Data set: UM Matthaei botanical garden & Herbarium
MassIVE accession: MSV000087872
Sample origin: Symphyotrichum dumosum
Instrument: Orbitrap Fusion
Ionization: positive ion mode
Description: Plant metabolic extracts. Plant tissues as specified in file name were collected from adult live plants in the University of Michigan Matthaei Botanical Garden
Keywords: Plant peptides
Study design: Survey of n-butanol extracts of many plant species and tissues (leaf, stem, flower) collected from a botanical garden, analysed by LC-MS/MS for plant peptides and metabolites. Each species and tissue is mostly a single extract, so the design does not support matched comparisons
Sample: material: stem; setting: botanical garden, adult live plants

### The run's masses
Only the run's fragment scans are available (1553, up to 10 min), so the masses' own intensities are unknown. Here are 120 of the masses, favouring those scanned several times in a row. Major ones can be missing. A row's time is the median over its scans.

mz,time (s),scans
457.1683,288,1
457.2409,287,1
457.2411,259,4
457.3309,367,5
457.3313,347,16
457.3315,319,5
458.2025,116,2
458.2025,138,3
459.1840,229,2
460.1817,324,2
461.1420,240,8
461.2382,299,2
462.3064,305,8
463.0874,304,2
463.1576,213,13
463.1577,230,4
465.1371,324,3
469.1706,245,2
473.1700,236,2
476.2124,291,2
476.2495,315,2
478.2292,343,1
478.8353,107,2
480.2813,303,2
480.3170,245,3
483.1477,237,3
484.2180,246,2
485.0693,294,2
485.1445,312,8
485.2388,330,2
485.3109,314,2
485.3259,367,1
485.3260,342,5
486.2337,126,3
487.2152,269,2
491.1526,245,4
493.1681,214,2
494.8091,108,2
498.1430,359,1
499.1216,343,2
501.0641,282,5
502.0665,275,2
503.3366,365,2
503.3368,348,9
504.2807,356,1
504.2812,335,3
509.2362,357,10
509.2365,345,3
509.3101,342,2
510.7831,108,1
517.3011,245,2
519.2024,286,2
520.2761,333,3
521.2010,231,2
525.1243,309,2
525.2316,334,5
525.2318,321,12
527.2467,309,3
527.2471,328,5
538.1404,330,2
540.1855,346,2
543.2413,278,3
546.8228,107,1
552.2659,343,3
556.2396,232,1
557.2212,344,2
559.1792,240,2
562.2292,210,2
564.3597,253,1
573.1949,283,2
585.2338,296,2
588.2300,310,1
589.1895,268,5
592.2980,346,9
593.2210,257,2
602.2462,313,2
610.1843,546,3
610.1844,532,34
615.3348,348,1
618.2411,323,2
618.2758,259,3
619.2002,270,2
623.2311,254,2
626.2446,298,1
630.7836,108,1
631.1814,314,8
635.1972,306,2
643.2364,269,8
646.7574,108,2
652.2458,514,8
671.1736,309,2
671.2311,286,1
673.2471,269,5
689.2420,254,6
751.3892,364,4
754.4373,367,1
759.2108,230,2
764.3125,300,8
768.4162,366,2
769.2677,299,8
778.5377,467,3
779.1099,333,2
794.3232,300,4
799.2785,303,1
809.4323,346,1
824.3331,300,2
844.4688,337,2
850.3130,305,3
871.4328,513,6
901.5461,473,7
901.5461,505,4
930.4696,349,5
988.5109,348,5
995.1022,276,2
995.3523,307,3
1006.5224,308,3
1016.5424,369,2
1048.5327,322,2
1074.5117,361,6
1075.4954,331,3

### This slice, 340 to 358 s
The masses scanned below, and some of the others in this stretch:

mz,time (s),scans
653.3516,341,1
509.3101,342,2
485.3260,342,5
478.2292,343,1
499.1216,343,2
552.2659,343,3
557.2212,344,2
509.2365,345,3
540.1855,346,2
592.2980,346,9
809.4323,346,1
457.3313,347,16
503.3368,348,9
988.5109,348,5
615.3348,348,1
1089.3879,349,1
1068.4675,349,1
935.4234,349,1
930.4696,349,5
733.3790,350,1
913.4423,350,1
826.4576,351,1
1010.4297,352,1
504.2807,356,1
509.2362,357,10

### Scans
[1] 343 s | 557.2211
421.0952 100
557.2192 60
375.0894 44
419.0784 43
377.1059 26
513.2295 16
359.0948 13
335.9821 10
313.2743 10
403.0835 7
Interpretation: Tentative composition C24H38NaO13+.
Fragment ions: 359.0948 C13H20NaO10+ (C11H18O3 lost); 375.0894 C13H20NaO11+ (C11H18O2 lost); 377.1059 C13H22NaO11+ (C11H16O2 lost); 403.0835 C14H20NaO12+ (C10H18O lost); 419.0784 C14H20NaO13+ (C10H18 lost); 421.0952 C14H22NaO13+ (C10H16 lost); 513.2295 C23H38NaO11+ (CO2 lost); 557.2192 C24H38NaO13+ precursor

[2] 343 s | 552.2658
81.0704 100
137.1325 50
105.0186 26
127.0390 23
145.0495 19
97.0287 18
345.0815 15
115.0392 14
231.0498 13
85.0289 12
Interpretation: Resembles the [M+NH4]+ spectrum of Linalyl beta-vicianoside (C=CC(C)(CCC=C(C)C)OC1OC(COC2OCC(O)C(O)C2O)C(O)C(O)C1O, m/z 466.2647); the precursor differs by +C3H2O3. Formula C24H38O13, [M+NH4]+. Probably a malonyl group added; the site is not known. The formula is firmer than the structure.
Fragment ions: 81.0704 C6H9+; 85.0289 C4H5O2+; 97.0287 C5H5O2+; 115.0392 C5H7O3+; 127.0390 C6H7O3+; 137.1325 C10H17+; 145.0495 C6H9O4+; 231.0498 C9H11O7+

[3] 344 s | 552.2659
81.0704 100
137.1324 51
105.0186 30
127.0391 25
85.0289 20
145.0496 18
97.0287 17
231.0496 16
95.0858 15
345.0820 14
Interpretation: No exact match. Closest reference: Linalyl beta-vicianoside, C=CC(C)(CCC=C(C)C)OC1OC(COC2OCC(O)C(O)C2O)C(O)C(O)C1O ([M+NH4]+ 466.2647), shifted by +86.0004 (+C3H2O3). Ion C24H42NO13+, neutral C24H38O13. The formula is firmer than the structure.
Fragment ions: 81.0704 C6H9+; 85.0289 C4H5O2+; 95.0858 C7H11+; 97.0287 C5H5O2+; 127.0391 C6H7O3+; 137.1324 C10H17+; 145.0496 C6H9O4+; 231.0496 C9H11O7+

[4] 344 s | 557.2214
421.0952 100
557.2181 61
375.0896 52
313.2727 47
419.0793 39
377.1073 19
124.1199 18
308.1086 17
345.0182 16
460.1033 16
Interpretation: Appears at about the same time as scan 2, and together they fit one molecule, C24H38O13, as [M+NH4]+ there and [M+Na]+ here. The ion is then C24H38NaO13+.
Fragment ions: 375.0896 C13H20NaO11+ (C11H18O2 lost); 419.0793 C14H20NaO13+ (C10H18 lost); 421.0952 C14H22NaO13+ (C10H16 lost); 557.2181 C24H38NaO13+ precursor

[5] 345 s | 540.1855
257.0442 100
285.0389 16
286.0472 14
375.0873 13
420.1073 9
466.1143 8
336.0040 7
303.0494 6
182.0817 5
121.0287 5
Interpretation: Ranked ion formulas (unconfirmed): C28H30NO10+ 0.53. If C28H30NO10+: fragments: 466.1143 C24H20NO9+, 420.1073 C23H18NO7+, 375.0873 C22H15O6+, 303.0494 C15H11O7+, 285.0389 C15H9O6+, 257.0442 C14H9O5+, 182.0817 C9H12NO3+, 121.0287 C7H5O2+.

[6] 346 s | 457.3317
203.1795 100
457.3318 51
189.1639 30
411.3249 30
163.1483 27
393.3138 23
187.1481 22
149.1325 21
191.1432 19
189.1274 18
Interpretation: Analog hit: Maslinic acid | CC1(C)CCC2(C(=O)O)CCC3(C)C(=CCC4C5(C)CC(O)C(O)C(C)(C)C5CCC43C)C2C1 | [M+H]+ | delta -16.0313 | -CH4. Formula C29H44O4, [M+H]+. The scaffold is a hypothesis.
Fragment ions: 149.1325 C11H17+; 163.1483 C12H19+; 187.1481 C14H19+; 189.1274 C13H17O+; 189.1639 C14H21+; 191.1432 C13H19O+; 203.1795 C15H23+; 393.3138 C28H41O+ (CH2O2 + H2O lost); 411.3249 C28H43O2+ (CH2O2 lost); 457.3318 C29H45O4+ precursor

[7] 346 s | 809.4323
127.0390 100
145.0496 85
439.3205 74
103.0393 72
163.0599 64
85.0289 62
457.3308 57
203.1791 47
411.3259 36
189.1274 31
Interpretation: C42H65O15+; most likely C42H64O15 as [M+H]+. No structure assigned.
Fragment ions: 85.0289 C4H5O2+; 103.0393 C4H7O3+; 127.0390 C6H7O3+; 145.0496 C6H9O4+; 163.0599 C6H11O5+; 189.1274 C13H17O+; 203.1791 C15H23+; 411.3259 C28H43O2+; 439.3205 C29H43O3+; 457.3308 C29H45O4+

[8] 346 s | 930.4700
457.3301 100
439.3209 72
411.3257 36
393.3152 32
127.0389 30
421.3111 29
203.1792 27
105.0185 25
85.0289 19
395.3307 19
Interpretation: C45H72NO19+; most likely C45H68O19 as [M+NH4]+. No structure assigned.
Possible structures for C45H68O19 [M+NH4]+ (probability): 3-(6'-O-Malonyl)-Glu-28-Glu Medicagenic acid (NMR), CC1(C)CCC2(C(=O)OC3OC(CO)C(O)C(O)C3O)CCC3(C)C(=CCC4C5(C)CC(O)C(OC6OC(COC(=O)CC(=O)O)C(O)C(O)C6O)C(C)(C(=O)O)C5CCC43C)C2C1: 25%; other: 75%
Fragment ions: 85.0289 C4H5O2+; 105.0185 C3H5O4+; 127.0389 C6H7O3+; 203.1792 C15H23+; 393.3152 C28H41O+; 395.3307 C28H43O+; 411.3257 C28H43O2+; 421.3111 C29H41O2+; 439.3209 C29H43O3+; 457.3301 C29H45O4+

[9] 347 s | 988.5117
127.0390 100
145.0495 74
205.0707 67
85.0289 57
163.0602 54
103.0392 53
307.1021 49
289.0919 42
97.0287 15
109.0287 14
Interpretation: C48H78NO20+; most likely C48H74O20 as [M+NH4]+. No structure assigned.
Fragment ions: 85.0289 C4H5O2+; 97.0287 C5H5O2+; 103.0392 C4H7O3+; 109.0287 C6H5O2+; 127.0390 C6H7O3+; 145.0495 C6H9O4+; 163.0602 C6H11O5+; 205.0707 C8H13O6+; 289.0919 C12H17O8+; 307.1021 C12H19O9+

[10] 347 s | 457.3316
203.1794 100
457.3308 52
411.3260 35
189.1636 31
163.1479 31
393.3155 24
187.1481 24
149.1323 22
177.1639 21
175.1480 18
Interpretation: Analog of Maslinic acid (CC1(C)CCC2(C(=O)O)CCC3(C)C(=CCC4C5(C)CC(O)C(O)C(C)(C)C5CCC43C)C2C1); mass difference -16.0313, -CH4. So [M+H]+ of C29H44O4. The link is tentative.
Fragment ions: 149.1323 C11H17+; 163.1479 C12H19+; 175.1480 C13H19+; 177.1639 C13H21+; 187.1481 C14H19+; 189.1636 C14H21+; 203.1794 C15H23+; 393.3155 C28H41O+ (CH2O2 + H2O lost); 411.3260 C28H43O2+ (CH2O2 lost); 457.3308 C29H45O4+ precursor

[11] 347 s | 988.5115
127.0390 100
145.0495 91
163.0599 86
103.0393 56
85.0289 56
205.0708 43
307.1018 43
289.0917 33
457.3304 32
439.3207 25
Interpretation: C48H78NO20+; most likely C48H74O20 as [M+NH4]+. No structure assigned.
Fragment ions: 85.0289 C4H5O2+; 103.0393 C4H7O3+; 127.0390 C6H7O3+; 145.0495 C6H9O4+; 163.0599 C6H11O5+; 205.0708 C8H13O6+; 289.0917 C12H17O8+; 307.1018 C12H19O9+; 439.3207 C29H43O3+; 457.3304 C29H45O4+

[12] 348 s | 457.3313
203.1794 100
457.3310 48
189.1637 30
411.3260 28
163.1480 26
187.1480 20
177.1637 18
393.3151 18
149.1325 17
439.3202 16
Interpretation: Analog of Maslinic acid (CC1(C)CCC2(C(=O)O)CCC3(C)C(=CCC4C5(C)CC(O)C(O)C(C)(C)C5CCC43C)C2C1); mass difference -16.0313, -CH4. Likely C29H44O4, observed as [M+H]+. The link is tentative.
Fragment ions: 149.1325 C11H17+; 163.1480 C12H19+; 177.1637 C13H21+; 187.1480 C14H19+; 189.1637 C14H21+; 203.1794 C15H23+; 393.3151 C28H41O+ (CH2O2 + H2O lost); 411.3260 C28H43O2+ (CH2O2 lost); 457.3310 C29H45O4+ precursor

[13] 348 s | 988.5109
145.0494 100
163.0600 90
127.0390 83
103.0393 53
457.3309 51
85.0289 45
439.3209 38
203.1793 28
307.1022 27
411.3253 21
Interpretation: C48H78NO20+; most likely C48H74O20 as [M+NH4]+. No structure assigned.
Fragment ions: 85.0289 C4H5O2+; 103.0393 C4H7O3+; 127.0390 C6H7O3+; 145.0494 C6H9O4+; 163.0600 C6H11O5+; 203.1793 C15H23+; 307.1022 C12H19O9+; 411.3253 C28H43O2+; 439.3209 C29H43O3+; 457.3309 C29H45O4+

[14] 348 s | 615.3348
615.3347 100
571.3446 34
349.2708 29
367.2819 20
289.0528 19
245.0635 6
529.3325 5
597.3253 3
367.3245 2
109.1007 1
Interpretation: C29H52NaO12+; most likely C29H52O12 as [M+Na]+. No structure assigned.
Fragment ions: 245.0635 C8H14NaO7+; 289.0528 C9H14NaO9+; 349.2708 C20H38NaO3+; 367.2819 C20H40NaO4+; 529.3325 C26H50NaO9+ (C3H2O3 lost); 571.3446 C28H52NaO10+ (CO2 lost); 597.3253 C29H50NaO11+ (H2O lost); 615.3347 C29H52NaO12+ precursor

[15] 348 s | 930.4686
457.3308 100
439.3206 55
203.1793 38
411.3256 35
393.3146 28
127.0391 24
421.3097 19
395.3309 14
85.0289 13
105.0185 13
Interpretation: C45H72NO19+; most likely C45H68O19 as [M+NH4]+. No structure assigned.
Possible structures for C45H68O19 [M+NH4]+ (probability): 3-(6'-O-Malonyl)-Glu-28-Glu Medicagenic acid (NMR), CC1(C)CCC2(C(=O)OC3OC(CO)C(O)C(O)C3O)CCC3(C)C(=CCC4C5(C)CC(O)C(OC6OC(COC(=O)CC(=O)O)C(O)C(O)C6O)C(C)(C(=O)O)C5CCC43C)C2C1: 25%; other: 75%
Fragment ions: 85.0289 C4H5O2+; 105.0185 C3H5O4+; 127.0391 C6H7O3+; 203.1793 C15H23+; 393.3146 C28H41O+; 395.3309 C28H43O+; 411.3256 C28H43O2+; 421.3097 C29H41O2+; 439.3206 C29H43O3+; 457.3308 C29H45O4+

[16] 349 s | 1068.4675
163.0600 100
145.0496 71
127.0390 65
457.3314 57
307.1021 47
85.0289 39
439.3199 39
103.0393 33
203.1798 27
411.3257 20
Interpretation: C48H78NO23S+; most likely C48H74O23S as [M+NH4]+. No structure assigned.
Fragment ions: 85.0289 C4H5O2+; 103.0393 C4H7O3+; 127.0390 C6H7O3+; 145.0496 C6H9O4+; 163.0600 C6H11O5+; 203.1798 C15H23+; 307.1021 C12H19O9+; 411.3257 C28H43O2+; 439.3199 C29H43O3+; 457.3314 C29H45O4+

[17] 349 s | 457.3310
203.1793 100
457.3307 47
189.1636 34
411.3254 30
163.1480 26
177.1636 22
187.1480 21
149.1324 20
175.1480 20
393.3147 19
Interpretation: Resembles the [M+H]+ spectrum of Maslinic acid (CC1(C)CCC2(C(=O)O)CCC3(C)C(=CCC4C5(C)CC(O)C(O)C(C)(C)C5CCC43C)C2C1, m/z 473.3625); the precursor differs by -CH4. Ion C29H45O4+, neutral C29H44O4. The scaffold is a hypothesis.
Fragment ions: 149.1324 C11H17+; 163.1480 C12H19+; 175.1480 C13H19+; 177.1636 C13H21+; 187.1480 C14H19+; 189.1636 C14H21+; 203.1793 C15H23+; 393.3147 C28H41O+ (CH2O2 + H2O lost); 411.3254 C28H43O2+ (CH2O2 lost); 457.3307 C29H45O4+ precursor

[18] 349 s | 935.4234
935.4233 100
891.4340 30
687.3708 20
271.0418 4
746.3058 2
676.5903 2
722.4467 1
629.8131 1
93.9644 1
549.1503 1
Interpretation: Comes out with scan 8, and together they fit one molecule, C45H68O19, as [M+NH4]+ there and [M+Na]+ here. The ion is then C45H68NaO19+.
Possible structures for C45H68O19 [M+Na]+ (probability): CC1(C)CCC2(C(=O)OC3OC(COC(=O)CC(=O)O)C(O)C(O)C3O)CCC3(C)C(=CCC4C5(C)CC(O)C(OC6OC(CO)C(O)C(O)C6O)C(C)(C(=O)O)C5CCC43C)C2C1 (in silico): 10%; other: 90%
Fragment ions: 271.0418 C9H12NaO8+; 687.3708 C36H56NaO11+; 891.4340 C44H68NaO17+ (CO2 lost); 935.4233 C45H68NaO19+ precursor

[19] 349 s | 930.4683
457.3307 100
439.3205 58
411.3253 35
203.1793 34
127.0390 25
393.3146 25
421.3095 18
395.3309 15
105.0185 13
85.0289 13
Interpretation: C45H72NO19+; most likely C45H68O19 as [M+NH4]+. No structure assigned.
Possible structures for C45H68O19 [M+NH4]+ (probability): 3-(6'-O-Malonyl)-Glu-28-Glu Medicagenic acid (NMR), CC1(C)CCC2(C(=O)OC3OC(CO)C(O)C(O)C3O)CCC3(C)C(=CCC4C5(C)CC(O)C(OC6OC(COC(=O)CC(=O)O)C(O)C(O)C6O)C(C)(C(=O)O)C5CCC43C)C2C1: 25%; other: 75%
Fragment ions: 85.0289 C4H5O2+; 105.0185 C3H5O4+; 127.0390 C6H7O3+; 203.1793 C15H23+; 393.3146 C28H41O+; 395.3309 C28H43O+; 411.3253 C28H43O2+; 421.3095 C29H41O2+; 439.3205 C29H43O3+; 457.3307 C29H45O4+

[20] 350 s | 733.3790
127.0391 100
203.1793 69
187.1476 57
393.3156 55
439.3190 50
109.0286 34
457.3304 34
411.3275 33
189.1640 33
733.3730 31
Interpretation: Tentative composition C39H57O13+. This ion alone may not settle the call.
Fragment ions: 109.0286 C6H5O2+; 127.0391 C6H7O3+; 187.1476 C14H19+; 189.1640 C14H21+; 203.1793 C15H23+; 393.3156 C28H41O+; 411.3275 C28H43O2+; 439.3190 C29H43O3+; 457.3304 C29H45O4+; 733.3730 C39H57O13+ precursor

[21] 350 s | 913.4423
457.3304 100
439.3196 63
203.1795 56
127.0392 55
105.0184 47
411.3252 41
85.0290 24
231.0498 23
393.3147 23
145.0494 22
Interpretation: Comes out with scan 8, and together they fit one molecule, C45H68O19, as [M+NH4]+ there and [M+H]+ here. Likely 3-(6'-O-Malonyl)-Glu-28-Glu Medicagenic acid (NMR), CC1(C)CCC2(C(=O)OC3OC(CO)C(O)C(O)C3O)CCC3(C)C(=CCC4C5(C)CC(O)C(OC6OC(COC(=O)CC(=O)O)C(O)C(O)C6O)C(C)(C(=O)O)C5CCC43C)C2C1 or a close isomer (C45H68O19, [M+H]+).
Possible structures for C45H68O19 [M+H]+ (probability): 3-(6'-O-Malonyl)-Glu-28-Glu Medicagenic acid (NMR), CC1(C)CCC2(C(=O)OC3OC(CO)C(O)C(O)C3O)CCC3(C)C(=CCC4C5(C)CC(O)C(OC6OC(COC(=O)CC(=O)O)C(O)C(O)C6O)C(C)(C(=O)O)C5CCC43C)C2C1: 31%; other: 69%
Fragment ions: 85.0290 C4H5O2+; 105.0184 C3H5O4+; 127.0392 C6H7O3+; 145.0494 C6H9O4+; 203.1795 C15H23+; 231.0498 C9H11O7+; 393.3147 C28H41O+; 411.3252 C28H43O2+; 439.3196 C29H43O3+; 457.3304 C29H45O4+

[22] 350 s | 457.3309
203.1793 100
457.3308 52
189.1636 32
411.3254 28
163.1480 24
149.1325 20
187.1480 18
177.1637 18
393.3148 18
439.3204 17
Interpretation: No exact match. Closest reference: Maslinic acid, CC1(C)CCC2(C(=O)O)CCC3(C)C(=CCC4C5(C)CC(O)C(O)C(C)(C)C5CCC43C)C2C1 ([M+H]+ 473.3625), shifted by -16.0313 (-CH4). Formula C29H44O4, [M+H]+. The scaffold is a hypothesis.
Fragment ions: 149.1325 C11H17+; 163.1480 C12H19+; 177.1637 C13H21+; 187.1480 C14H19+; 189.1636 C14H21+; 203.1793 C15H23+; 393.3148 C28H41O+ (CH2O2 + H2O lost); 411.3254 C28H43O2+ (CH2O2 lost); 457.3308 C29H45O4+ precursor

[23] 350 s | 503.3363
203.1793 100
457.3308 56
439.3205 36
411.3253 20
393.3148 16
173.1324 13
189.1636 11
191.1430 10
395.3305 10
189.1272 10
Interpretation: [M+H]+ of C30H46O6; best candidate, uncertain: Medicagenic acid, CC1(C)CCC2(C(=O)O)CCC3(C)C(=CCC4C5(C)CC(O)C(O)C(C)(C(=O)O)C5CCC43C)C2C1.
Possible structures for C30H46O6 [M+H]+ (probability): Medicagenic acid, CC1(C)CCC2(C(=O)O)CCC3(C)C(=CCC4C5(C)CC(O)C(O)C(C)(C(=O)O)C5CCC43C)C2C1: 61%; other: 39%
Fragment ions: 173.1324 C13H17+; 189.1272 C13H17O+; 189.1636 C14H21+; 191.1430 C13H19O+; 203.1793 C15H23+; 393.3148 C28H41O+ (C2H6O5 lost); 395.3305 C28H43O+ (C2H4O5 lost); 411.3253 C28H43O2+ (C2H4O4 lost); 439.3205 C29H43O3+ (CH2O2 + H2O lost); 457.3308 C29H45O4+ (CH2O2 lost)

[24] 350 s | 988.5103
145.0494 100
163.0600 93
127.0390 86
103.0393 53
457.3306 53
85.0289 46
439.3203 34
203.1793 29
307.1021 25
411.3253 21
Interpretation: C48H78NO20+; most likely C48H74O20 as [M+NH4]+. No structure assigned.
Fragment ions: 85.0289 C4H5O2+; 103.0393 C4H7O3+; 127.0390 C6H7O3+; 145.0494 C6H9O4+; 163.0600 C6H11O5+; 203.1793 C15H23+; 307.1021 C12H19O9+; 411.3253 C28H43O2+; 439.3203 C29H43O3+; 457.3306 C29H45O4+

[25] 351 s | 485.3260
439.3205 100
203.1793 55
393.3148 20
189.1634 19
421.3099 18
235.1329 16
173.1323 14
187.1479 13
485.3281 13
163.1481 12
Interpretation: The ion is C30H45O5+.
Fragment ions: 163.1481 C12H19+; 173.1323 C13H17+; 187.1479 C14H19+; 189.1634 C14H21+; 203.1793 C15H23+; 235.1329 C14H19O3+; 393.3148 C28H41O+ (C2H4O4 lost); 421.3099 C29H41O2+ (CH2O2 + H2O lost); 439.3205 C29H43O3+ (CH2O2 lost); 485.3281 C30H45O5+ precursor

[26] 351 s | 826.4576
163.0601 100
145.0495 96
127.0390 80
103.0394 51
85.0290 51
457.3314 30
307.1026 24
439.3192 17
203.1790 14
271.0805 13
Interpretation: Appears at about the same time as scan 7, and the two masses fit one molecule, C42H64O15, as [M+H]+ there and [M+NH4]+ here. The ion is then C42H68NO15+.
Fragment ions: 85.0290 C4H5O2+; 103.0394 C4H7O3+; 127.0390 C6H7O3+; 145.0495 C6H9O4+; 163.0601 C6H11O5+; 203.1790 C15H23+; 271.0805 C12H15O7+; 307.1026 C12H19O9+; 439.3192 C29H43O3+; 457.3314 C29H45O4+

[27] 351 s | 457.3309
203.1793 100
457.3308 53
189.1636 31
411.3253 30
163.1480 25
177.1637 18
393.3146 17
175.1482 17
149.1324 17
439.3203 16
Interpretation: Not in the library, but it fragments like Maslinic acid (CC1(C)CCC2(C(=O)O)CCC3(C)C(=CCC4C5(C)CC(O)C(O)C(C)(C)C5CCC43C)C2C1) offset by -16.0313 = -CH4. That gives C29H44O4 ([M+H]+). The formula is firmer than the structure.
Fragment ions: 149.1324 C11H17+; 163.1480 C12H19+; 175.1482 C13H19+; 177.1637 C13H21+; 189.1636 C14H21+; 203.1793 C15H23+; 393.3146 C28H41O+ (CH2O2 + H2O lost); 411.3253 C28H43O2+ (CH2O2 lost); 457.3308 C29H45O4+ precursor

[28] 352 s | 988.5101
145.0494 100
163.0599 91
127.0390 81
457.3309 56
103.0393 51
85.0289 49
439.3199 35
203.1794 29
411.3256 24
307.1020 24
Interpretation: C48H78NO20+; most likely C48H74O20 as [M+NH4]+. No structure assigned.
Fragment ions: 85.0289 C4H5O2+; 103.0393 C4H7O3+; 127.0390 C6H7O3+; 145.0494 C6H9O4+; 163.0599 C6H11O5+; 203.1794 C15H23+; 307.1020 C12H19O9+; 411.3256 C28H43O2+; 439.3199 C29H43O3+; 457.3309 C29H45O4+

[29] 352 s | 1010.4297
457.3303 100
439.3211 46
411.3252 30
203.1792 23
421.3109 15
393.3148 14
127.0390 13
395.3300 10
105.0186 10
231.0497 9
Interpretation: C45H72NO22S+; most likely C45H68O22S as [M+NH4]+. No structure assigned.
Fragment ions: 105.0186 C3H5O4+; 127.0390 C6H7O3+; 203.1792 C15H23+; 231.0497 C9H11O7+; 393.3148 C28H41O+; 395.3300 C28H43O+; 411.3252 C28H43O2+; 421.3109 C29H41O2+; 439.3211 C29H43O3+; 457.3303 C29H45O4+

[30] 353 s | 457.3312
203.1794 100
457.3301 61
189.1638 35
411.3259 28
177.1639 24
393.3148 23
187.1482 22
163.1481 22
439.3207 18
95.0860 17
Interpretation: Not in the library, but it fragments like Maslinic acid (CC1(C)CCC2(C(=O)O)CCC3(C)C(=CCC4C5(C)CC(O)C(O)C(C)(C)C5CCC43C)C2C1) offset by -16.0313 = -CH4. Formula C29H44O4, [M+H]+. Treat the relationship as a lead only.
Fragment ions: 95.0860 C7H11+; 163.1481 C12H19+; 177.1639 C13H21+; 187.1482 C14H19+; 189.1638 C14H21+; 203.1794 C15H23+; 393.3148 C28H41O+ (CH2O2 + H2O lost); 411.3259 C28H43O2+ (CH2O2 lost); 457.3301 C29H45O4+ precursor

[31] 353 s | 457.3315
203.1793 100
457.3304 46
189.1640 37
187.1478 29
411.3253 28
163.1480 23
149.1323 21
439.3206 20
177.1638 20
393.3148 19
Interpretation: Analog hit: Maslinic acid | CC1(C)CCC2(C(=O)O)CCC3(C)C(=CCC4C5(C)CC(O)C(O)C(C)(C)C5CCC43C)C2C1 | [M+H]+ | delta -16.0313 | -CH4. Formula C29H44O4, [M+H]+. The scaffold is a hypothesis.
Fragment ions: 149.1323 C11H17+; 163.1480 C12H19+; 177.1638 C13H21+; 187.1478 C14H19+; 189.1640 C14H21+; 203.1793 C15H23+; 393.3148 C28H41O+ (CH2O2 + H2O lost); 411.3253 C28H43O2+ (CH2O2 lost); 457.3304 C29H45O4+ precursor

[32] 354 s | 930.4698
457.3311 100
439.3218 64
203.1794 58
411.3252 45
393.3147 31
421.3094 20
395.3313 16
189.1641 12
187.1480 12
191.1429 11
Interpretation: Appears at about the same time as scan 21, and together they fit one molecule, C45H68O19, as [M+H]+ there and [M+NH4]+ here. That would make the ion C45H72NO19+.
Possible structures for C45H68O19 [M+NH4]+ (probability): 3-(6'-O-Malonyl)-Glu-28-Glu Medicagenic acid (NMR), CC1(C)CCC2(C(=O)OC3OC(CO)C(O)C(O)C3O)CCC3(C)C(=CCC4C5(C)CC(O)C(OC6OC(COC(=O)CC(=O)O)C(O)C(O)C6O)C(C)(C(=O)O)C5CCC43C)C2C1: 25%; other: 75%
Fragment ions: 187.1480 C14H19+; 189.1641 C14H21+; 191.1429 C13H19O+; 203.1794 C15H23+; 393.3147 C28H41O+; 395.3313 C28H43O+; 411.3252 C28H43O2+; 421.3094 C29H41O2+; 439.3218 C29H43O3+; 457.3311 C29H45O4+

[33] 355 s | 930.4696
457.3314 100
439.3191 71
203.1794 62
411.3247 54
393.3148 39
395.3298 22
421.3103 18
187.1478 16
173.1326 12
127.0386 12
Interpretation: Elutes with scan 21, and together they fit one molecule, C45H68O19, as [M+H]+ there and [M+NH4]+ here. That would make the ion C45H72NO19+.
Possible structures for C45H68O19 [M+NH4]+ (probability): 3-(6'-O-Malonyl)-Glu-28-Glu Medicagenic acid (NMR), CC1(C)CCC2(C(=O)OC3OC(CO)C(O)C(O)C3O)CCC3(C)C(=CCC4C5(C)CC(O)C(OC6OC(COC(=O)CC(=O)O)C(O)C(O)C6O)C(C)(C(=O)O)C5CCC43C)C2C1: 25%; other: 75%
Fragment ions: 127.0386 C6H7O3+; 173.1326 C13H17+; 187.1478 C14H19+; 203.1794 C15H23+; 393.3148 C28H41O+; 395.3298 C28H43O+; 411.3247 C28H43O2+; 421.3103 C29H41O2+; 439.3191 C29H43O3+; 457.3314 C29H45O4+

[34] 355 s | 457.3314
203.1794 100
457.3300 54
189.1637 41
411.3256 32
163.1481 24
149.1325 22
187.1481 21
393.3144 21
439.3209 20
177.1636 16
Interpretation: Level 3: related to the [M+H]+ ion of Maslinic acid, CC1(C)CCC2(C(=O)O)CCC3(C)C(=CCC4C5(C)CC(O)C(O)C(C)(C)C5CCC43C)C2C1, with -CH4 (-16.0313 Da). Likely C29H44O4, observed as [M+H]+. Treat the relationship as a lead only.
Fragment ions: 149.1325 C11H17+; 163.1481 C12H19+; 177.1636 C13H21+; 187.1481 C14H19+; 189.1637 C14H21+; 203.1794 C15H23+; 393.3144 C28H41O+ (CH2O2 + H2O lost); 411.3256 C28H43O2+ (CH2O2 lost); 457.3300 C29H45O4+ precursor

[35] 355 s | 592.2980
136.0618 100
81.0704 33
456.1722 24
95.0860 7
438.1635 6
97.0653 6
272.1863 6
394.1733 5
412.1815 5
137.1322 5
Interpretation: Low-mass fragments fit 97.0653 C6H9O+, 95.0860 C7H11+, 81.0704 C6H9+.

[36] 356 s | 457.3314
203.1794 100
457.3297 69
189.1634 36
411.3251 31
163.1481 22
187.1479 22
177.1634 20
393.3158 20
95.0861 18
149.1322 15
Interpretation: The ion is C29H45O4+. Class: Prenol lipids. May be an in-source fragment.
Fragment ions: 95.0861 C7H11+; 149.1322 C11H17+; 163.1481 C12H19+; 177.1634 C13H21+; 187.1479 C14H19+; 189.1634 C14H21+; 203.1794 C15H23+; 393.3158 C28H41O+ (CH2O2 + H2O lost); 411.3251 C28H43O2+ (CH2O2 lost); 457.3297 C29H45O4+ precursor

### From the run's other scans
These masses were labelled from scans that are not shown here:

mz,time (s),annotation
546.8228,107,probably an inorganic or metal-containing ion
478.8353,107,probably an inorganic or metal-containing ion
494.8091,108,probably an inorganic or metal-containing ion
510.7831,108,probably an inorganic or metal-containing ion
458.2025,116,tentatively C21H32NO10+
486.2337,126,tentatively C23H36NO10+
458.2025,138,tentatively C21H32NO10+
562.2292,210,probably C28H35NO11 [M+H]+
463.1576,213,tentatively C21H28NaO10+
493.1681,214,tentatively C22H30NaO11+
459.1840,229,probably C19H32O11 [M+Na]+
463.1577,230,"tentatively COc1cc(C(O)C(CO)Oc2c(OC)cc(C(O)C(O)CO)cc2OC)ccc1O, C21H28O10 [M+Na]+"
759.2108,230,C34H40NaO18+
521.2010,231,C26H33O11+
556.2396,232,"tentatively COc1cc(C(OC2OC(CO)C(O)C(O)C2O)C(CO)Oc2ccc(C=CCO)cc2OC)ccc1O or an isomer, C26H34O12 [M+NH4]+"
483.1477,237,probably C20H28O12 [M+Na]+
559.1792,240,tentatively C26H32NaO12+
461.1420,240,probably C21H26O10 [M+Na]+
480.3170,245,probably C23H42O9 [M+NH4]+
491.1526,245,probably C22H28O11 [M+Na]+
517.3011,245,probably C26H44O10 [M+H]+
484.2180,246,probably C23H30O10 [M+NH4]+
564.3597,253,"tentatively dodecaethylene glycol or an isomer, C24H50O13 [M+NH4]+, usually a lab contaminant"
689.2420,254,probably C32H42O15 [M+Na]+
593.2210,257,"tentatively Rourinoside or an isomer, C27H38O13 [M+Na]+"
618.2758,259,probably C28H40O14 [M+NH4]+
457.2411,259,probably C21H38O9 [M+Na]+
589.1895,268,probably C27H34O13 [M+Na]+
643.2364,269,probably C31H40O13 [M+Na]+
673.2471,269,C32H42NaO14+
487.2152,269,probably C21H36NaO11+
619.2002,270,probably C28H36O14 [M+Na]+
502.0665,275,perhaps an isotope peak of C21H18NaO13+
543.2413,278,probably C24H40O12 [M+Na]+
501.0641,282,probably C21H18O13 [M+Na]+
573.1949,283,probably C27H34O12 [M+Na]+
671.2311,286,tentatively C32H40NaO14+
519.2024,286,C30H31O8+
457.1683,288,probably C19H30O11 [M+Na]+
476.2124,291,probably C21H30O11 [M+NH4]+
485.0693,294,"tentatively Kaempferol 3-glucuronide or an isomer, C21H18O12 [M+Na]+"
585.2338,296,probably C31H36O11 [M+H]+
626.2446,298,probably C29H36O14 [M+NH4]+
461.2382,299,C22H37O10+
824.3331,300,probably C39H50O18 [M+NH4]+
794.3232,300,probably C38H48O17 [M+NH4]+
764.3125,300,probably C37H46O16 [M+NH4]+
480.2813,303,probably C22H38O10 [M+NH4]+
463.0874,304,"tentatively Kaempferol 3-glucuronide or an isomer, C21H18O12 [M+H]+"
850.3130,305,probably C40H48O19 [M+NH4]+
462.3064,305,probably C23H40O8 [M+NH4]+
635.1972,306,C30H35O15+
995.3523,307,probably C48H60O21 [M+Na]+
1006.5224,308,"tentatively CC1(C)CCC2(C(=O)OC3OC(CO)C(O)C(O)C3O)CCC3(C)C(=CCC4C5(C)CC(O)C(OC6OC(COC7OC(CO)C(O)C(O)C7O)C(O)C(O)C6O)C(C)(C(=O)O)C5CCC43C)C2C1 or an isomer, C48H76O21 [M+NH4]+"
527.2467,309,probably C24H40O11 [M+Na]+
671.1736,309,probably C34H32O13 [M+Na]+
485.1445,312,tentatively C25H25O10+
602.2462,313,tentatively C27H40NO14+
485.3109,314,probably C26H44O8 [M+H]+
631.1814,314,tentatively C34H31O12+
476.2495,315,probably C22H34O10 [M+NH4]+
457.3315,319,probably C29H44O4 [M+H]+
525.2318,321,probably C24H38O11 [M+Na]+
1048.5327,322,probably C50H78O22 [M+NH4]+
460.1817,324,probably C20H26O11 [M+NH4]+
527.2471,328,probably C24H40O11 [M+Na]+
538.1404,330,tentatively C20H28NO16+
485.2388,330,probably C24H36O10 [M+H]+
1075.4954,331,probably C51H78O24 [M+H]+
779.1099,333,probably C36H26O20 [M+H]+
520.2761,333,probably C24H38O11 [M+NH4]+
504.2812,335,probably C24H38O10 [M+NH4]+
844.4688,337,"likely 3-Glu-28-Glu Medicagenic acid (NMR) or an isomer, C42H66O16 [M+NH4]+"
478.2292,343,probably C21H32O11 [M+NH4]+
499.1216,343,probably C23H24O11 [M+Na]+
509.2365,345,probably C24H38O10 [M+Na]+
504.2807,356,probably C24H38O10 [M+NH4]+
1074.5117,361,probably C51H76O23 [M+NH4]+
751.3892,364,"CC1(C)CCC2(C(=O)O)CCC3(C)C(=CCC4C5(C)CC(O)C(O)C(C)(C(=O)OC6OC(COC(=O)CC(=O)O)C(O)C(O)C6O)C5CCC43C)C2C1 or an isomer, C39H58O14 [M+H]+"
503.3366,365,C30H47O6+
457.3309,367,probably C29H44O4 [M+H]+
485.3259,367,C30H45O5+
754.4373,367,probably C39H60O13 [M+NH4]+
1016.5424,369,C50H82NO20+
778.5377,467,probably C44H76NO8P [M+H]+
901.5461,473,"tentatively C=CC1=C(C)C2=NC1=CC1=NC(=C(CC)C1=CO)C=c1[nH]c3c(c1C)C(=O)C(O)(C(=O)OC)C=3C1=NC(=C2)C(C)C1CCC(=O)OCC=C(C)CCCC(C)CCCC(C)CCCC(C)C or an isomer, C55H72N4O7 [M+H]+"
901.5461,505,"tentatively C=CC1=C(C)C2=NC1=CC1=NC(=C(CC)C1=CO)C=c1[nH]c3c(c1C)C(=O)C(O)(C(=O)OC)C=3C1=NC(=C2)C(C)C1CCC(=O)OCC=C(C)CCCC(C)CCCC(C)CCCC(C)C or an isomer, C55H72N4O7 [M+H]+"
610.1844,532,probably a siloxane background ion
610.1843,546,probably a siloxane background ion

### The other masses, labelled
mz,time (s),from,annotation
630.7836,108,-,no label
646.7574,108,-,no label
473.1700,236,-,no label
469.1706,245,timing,probably [M+H]+ of the molecule that gives 491.1526 (C22H28O11)
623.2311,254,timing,probably [M+Na]+ of the molecule that gives 618.2758 (C28H40O14)
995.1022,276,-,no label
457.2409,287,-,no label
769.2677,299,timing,probably [M+Na]+ of the molecule that gives 764.3125 (C37H46O16)
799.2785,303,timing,probably [M+Na]+ of the molecule that gives 794.3232 (C38H48O17)
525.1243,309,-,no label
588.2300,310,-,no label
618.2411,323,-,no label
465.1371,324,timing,probably [M+Na]+ of the molecule that gives 460.1817 (C20H26O11)
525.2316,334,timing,probably [M+Na]+ of the molecule that gives 520.2761 (C24H38O11)
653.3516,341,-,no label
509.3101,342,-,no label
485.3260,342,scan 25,C30H45O5+
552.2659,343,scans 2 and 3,probably C24H38O13 [M+NH4]+
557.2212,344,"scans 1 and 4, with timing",probably [M+Na]+ of the molecule that gives 552.2659 (C24H38O13)
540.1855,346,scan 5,no label
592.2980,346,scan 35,no label
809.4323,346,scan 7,probably C42H64O15 [M+H]+
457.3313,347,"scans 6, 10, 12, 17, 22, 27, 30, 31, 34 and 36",probably C29H44O4 [M+H]+
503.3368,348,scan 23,"tentatively Medicagenic acid, C30H46O6 [M+H]+"
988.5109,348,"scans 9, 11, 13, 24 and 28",probably C48H74O20 [M+NH4]+
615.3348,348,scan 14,probably C29H52O12 [M+Na]+
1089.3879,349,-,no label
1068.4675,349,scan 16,probably C48H74O23S [M+NH4]+
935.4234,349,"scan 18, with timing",probably [M+Na]+ of the molecule that gives 913.4423 (C45H68O19)
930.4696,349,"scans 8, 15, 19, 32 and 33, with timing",probably [M+NH4]+ of the molecule that gives 913.4423 (C45H68O19)
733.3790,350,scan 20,tentatively C39H57O13+
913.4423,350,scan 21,"likely 3-(6'-O-Malonyl)-Glu-28-Glu Medicagenic acid (NMR) or an isomer, C45H68O19 [M+H]+"
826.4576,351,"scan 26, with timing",probably [M+NH4]+ of the molecule that gives 809.4323 (C42H64O15)
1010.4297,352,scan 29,probably C45H68O22S [M+NH4]+
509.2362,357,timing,probably [M+Na]+ of the molecule that gives 504.2807 (C24H38O10)
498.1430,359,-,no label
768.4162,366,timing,probably [M+NH4]+ of the molecule that gives 751.3892 (C39H58O14)
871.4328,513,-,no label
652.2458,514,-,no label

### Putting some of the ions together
- At 245 s, 2 masses probably come from one molecule, C22H28O11: 491.1526 [M+Na]+ and 469.1706 [M+H]+.
- At 259 s, 2 masses probably come from one molecule, C28H40O14: 618.2758 [M+NH4]+ and 623.2311 [M+Na]+.
- At 300 s, 2 masses probably come from one molecule, C38H48O17: 794.3232 [M+NH4]+ and 799.2785 [M+Na]+.
- At 300 s, 2 masses probably come from one molecule, C37H46O16: 764.3125 [M+NH4]+ and 769.2677 [M+Na]+.
- At 324 s, 2 masses probably come from one molecule, C20H26O11: 460.1817 [M+NH4]+ and 465.1371 [M+Na]+.
- At 333 s, 2 masses probably come from one molecule, C24H38O11: 520.2761 [M+NH4]+ and 525.2316 [M+Na]+.
- At 343 s, 2 masses probably come from one molecule, C24H38O13: 552.2659 [M+NH4]+ and 557.2212 [M+Na]+.
- At 346 s, 2 masses probably come from one molecule, C42H64O15: 809.4323 [M+H]+ and 826.4576 [M+NH4]+.
- At 350 s, 3 masses probably come from one molecule, likely 3-(6'-O-Malonyl)-Glu-28-Glu Medicagenic acid (NMR) or an isomer (C45H68O19): 913.4423 [M+H]+, 935.4234 [M+Na]+ and 930.4696 [M+NH4]+.
- At 356 s, 2 masses probably come from one molecule, C24H38O10: 504.2807 [M+NH4]+ and 509.2362 [M+Na]+.
- At 364 s, 2 masses probably come from one molecule, CC1(C)CCC2(C(=O)O)CCC3(C)C(=CCC4C5(C)CC(O)C(O)C(C)(C(=O)OC6OC(COC(=O)CC(=O)O)C(O)C(O)C6O)C5CCC43C)C2C1 or an isomer (C39H58O14): 751.3892 [M+H]+ and 768.4162 [M+NH4]+.